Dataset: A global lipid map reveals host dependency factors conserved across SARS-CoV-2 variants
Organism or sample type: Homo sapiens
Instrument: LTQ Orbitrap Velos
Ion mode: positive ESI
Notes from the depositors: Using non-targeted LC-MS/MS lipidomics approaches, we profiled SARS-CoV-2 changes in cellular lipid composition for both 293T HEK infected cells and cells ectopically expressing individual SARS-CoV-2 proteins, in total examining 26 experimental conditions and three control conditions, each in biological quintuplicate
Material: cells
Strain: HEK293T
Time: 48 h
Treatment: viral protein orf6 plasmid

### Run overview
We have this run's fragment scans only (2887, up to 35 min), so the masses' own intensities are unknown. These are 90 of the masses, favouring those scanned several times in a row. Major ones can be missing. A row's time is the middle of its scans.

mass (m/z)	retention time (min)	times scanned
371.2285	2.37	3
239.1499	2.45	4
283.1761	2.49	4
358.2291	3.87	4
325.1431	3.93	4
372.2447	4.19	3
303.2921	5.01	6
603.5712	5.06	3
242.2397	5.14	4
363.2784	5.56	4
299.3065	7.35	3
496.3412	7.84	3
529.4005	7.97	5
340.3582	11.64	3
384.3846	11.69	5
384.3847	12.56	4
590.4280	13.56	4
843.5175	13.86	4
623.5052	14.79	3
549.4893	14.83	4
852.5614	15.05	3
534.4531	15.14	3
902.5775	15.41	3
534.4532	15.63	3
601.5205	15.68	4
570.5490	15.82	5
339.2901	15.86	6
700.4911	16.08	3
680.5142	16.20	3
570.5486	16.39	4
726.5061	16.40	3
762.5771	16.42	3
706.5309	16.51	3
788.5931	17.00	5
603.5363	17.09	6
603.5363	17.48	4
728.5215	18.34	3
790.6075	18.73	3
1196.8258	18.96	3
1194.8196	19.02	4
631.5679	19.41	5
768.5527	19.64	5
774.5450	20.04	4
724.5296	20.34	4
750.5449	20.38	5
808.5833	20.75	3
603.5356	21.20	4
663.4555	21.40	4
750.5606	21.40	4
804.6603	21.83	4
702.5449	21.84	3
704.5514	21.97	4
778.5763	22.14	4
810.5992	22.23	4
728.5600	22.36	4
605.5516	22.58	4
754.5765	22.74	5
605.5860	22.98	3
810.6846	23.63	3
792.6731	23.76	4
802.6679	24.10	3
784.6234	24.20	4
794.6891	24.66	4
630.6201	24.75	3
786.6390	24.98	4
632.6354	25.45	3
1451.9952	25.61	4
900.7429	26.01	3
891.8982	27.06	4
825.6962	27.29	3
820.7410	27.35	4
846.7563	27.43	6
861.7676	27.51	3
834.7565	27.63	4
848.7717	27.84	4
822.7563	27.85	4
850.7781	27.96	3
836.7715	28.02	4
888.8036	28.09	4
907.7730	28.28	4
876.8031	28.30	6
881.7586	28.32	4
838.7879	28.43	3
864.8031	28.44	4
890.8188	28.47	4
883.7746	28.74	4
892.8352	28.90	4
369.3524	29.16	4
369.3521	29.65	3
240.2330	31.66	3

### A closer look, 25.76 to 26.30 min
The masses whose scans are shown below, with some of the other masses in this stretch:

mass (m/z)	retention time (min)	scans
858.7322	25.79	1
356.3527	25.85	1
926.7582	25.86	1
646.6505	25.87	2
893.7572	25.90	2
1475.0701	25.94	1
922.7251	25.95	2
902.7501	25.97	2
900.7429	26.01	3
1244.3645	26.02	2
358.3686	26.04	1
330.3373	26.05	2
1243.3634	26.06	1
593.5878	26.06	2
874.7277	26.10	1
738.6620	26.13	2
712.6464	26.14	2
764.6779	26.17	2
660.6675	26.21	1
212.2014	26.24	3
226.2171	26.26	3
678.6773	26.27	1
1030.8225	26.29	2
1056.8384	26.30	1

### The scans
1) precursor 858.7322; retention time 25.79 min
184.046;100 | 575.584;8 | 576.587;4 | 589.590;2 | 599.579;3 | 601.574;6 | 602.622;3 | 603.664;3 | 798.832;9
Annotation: Tentative composition C50H101NO7P+. This scan alone may not settle the call.

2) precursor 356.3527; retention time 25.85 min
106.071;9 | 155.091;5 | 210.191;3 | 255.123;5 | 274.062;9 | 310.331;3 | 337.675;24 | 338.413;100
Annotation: Tentative composition C22H46NO2+. Some main peaks are unassigned, so the spectrum may be mixed.

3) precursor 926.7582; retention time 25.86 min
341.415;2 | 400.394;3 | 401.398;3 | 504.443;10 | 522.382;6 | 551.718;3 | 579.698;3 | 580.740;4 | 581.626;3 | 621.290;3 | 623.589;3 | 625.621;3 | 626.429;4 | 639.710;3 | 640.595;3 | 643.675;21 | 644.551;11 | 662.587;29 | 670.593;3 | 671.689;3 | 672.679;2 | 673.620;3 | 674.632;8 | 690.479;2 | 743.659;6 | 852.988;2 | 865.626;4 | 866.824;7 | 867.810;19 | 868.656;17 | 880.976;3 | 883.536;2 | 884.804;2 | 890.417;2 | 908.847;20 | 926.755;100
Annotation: Tentative composition C54H105NO8P+. Another ion of the same compound would help confirm this.

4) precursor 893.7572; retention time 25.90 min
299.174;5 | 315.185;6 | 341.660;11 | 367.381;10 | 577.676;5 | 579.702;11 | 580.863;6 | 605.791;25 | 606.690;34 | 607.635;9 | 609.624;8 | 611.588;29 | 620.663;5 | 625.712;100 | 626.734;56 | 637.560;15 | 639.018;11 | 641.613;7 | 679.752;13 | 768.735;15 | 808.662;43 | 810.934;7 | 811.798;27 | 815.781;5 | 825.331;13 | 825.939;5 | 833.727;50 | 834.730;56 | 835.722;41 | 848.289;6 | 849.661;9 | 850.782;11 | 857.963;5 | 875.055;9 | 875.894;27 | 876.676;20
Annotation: Tentative composition C53H101N2O8+. Another ion of the same compound would help confirm this.

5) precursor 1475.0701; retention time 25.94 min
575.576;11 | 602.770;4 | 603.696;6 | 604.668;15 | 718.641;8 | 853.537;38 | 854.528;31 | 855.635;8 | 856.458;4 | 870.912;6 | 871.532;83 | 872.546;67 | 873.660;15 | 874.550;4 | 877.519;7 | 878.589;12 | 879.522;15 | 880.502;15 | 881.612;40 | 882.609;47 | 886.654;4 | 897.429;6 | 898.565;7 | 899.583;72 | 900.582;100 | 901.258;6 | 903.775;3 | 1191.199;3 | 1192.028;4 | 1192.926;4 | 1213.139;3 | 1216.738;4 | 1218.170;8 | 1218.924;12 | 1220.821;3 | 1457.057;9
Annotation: Tentative composition C81H154NO17P2+. Some main peaks are unassigned, so the spectrum may be mixed.

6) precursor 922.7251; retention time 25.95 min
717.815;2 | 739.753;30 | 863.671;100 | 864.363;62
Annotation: Tentative composition C52H102NNaO8P+. Another ion of the same compound would help confirm this.

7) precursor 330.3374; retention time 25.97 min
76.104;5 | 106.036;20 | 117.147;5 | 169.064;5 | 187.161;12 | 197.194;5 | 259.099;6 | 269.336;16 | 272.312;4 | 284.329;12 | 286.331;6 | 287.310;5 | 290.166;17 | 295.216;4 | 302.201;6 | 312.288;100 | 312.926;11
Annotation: Tentative composition C20H44NO2+. Some main peaks are unassigned, so the spectrum may be mixed.

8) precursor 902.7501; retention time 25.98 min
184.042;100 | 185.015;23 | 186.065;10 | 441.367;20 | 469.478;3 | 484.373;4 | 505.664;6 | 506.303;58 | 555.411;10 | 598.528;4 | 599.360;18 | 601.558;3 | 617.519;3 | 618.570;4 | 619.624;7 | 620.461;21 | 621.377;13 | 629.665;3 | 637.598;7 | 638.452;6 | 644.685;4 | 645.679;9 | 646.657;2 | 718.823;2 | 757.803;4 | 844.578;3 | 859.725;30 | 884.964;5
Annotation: Tentative composition C52H103NO8P+. The selected precursor is its M+2 isotope peak.

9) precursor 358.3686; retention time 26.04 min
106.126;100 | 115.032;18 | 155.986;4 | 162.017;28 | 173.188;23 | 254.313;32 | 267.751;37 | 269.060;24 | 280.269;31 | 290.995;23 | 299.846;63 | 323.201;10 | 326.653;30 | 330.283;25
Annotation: Tentative composition C22H48NO2+.

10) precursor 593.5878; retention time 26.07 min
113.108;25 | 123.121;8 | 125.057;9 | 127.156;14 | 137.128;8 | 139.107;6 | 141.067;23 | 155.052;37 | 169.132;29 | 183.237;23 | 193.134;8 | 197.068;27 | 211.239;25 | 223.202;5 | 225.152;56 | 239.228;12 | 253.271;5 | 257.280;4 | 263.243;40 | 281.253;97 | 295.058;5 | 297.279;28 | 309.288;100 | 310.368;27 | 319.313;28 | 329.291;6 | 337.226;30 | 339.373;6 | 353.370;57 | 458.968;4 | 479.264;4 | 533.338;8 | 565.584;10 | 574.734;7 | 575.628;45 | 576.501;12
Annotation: Tentative composition C39H77O3+. Another ion of the same compound would help confirm this. Some main peaks are unassigned, so the spectrum may be mixed.

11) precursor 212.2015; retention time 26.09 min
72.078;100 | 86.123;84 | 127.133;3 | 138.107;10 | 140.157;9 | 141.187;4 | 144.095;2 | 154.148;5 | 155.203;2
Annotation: The ion is C13H26NO+. This scan alone may not settle the call. Some main peaks are unassigned, so the spectrum may be mixed.

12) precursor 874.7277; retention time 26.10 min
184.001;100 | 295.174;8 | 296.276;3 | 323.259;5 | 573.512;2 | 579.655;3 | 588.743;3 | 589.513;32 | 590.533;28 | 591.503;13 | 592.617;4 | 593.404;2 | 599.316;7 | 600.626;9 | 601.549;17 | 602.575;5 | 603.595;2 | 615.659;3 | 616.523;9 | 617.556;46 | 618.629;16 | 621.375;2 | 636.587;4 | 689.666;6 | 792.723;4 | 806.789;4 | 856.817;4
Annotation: Tentative composition C50H101NO8P+. This scan alone may not settle the call.

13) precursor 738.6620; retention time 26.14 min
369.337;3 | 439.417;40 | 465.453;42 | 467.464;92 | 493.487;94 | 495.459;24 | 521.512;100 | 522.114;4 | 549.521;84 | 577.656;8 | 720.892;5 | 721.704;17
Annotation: Tentative composition C45H88NO6+. This scan alone may not settle the call.

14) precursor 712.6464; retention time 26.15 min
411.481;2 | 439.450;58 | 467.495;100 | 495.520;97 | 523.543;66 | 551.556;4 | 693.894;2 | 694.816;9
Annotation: The ion is C43H86NO6+. This scan alone may not settle the call.

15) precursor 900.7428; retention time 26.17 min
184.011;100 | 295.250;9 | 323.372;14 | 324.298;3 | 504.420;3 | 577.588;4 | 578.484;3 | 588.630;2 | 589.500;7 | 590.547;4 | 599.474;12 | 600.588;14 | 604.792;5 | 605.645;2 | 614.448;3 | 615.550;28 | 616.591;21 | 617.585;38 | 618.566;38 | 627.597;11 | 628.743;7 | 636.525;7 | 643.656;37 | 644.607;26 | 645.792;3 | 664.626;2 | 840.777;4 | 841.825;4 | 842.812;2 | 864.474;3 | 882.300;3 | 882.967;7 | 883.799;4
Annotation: The ion is C52H103NO8P+. This scan alone may not settle the call.

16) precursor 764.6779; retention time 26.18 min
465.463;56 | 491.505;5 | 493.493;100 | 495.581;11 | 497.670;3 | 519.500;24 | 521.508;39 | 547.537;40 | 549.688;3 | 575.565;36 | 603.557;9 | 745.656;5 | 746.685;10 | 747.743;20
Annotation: Tentative composition C47H90NO6+.

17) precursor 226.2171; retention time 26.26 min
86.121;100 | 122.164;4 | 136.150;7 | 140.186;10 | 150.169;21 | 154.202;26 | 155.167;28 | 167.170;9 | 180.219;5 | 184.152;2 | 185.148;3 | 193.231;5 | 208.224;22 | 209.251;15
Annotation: Tentative composition C14H28NO+. This scan alone may not settle the call. Some main peaks are unassigned, so the spectrum may be mixed.

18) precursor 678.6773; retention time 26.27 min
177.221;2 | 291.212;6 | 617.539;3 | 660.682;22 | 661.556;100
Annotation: Tentative composition C44H88NO3+. Some main peaks are unassigned, so the spectrum may be mixed.

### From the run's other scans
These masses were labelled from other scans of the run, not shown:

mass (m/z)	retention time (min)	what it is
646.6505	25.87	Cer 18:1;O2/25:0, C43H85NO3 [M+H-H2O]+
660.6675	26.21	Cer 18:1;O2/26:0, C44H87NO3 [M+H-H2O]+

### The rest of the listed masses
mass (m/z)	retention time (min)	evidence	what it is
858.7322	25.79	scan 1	tentatively C50H101NO7P+
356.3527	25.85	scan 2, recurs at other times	tentatively C22H46NO2+ (the spectrum may be mixed) (perhaps background, or a peak's tail)
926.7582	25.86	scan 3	tentatively C54H105NO8P+
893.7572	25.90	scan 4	tentatively C53H101N2O8+
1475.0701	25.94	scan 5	tentatively C81H154NO17P2+ (the spectrum may be mixed)
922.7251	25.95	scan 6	tentatively C52H102NNaO8P+
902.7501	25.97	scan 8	perhaps an isotope peak of C52H103NO8P+
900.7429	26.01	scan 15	probably C52H103NO8P+
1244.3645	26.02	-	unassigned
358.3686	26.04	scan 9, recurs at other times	tentatively C22H48NO2+ (perhaps background, or a peak's tail)
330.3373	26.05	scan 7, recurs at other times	tentatively C20H44NO2+ (the spectrum may be mixed) (perhaps background, or a peak's tail)
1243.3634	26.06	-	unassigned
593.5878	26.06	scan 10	tentatively C39H77O3+ (the spectrum may be mixed)
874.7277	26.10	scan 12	tentatively C50H101NO8P+
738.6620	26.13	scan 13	tentatively C45H88NO6+
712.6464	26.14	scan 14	probably C43H86NO6+
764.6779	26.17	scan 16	tentatively C47H90NO6+
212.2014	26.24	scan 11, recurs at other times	probably C13H26NO+ (the spectrum may be mixed) (perhaps background, or a peak's tail)
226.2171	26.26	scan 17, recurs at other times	tentatively C14H28NO+ (the spectrum may be mixed) (perhaps background, or a peak's tail)
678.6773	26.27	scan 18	tentatively C44H88NO3+ (the spectrum may be mixed)
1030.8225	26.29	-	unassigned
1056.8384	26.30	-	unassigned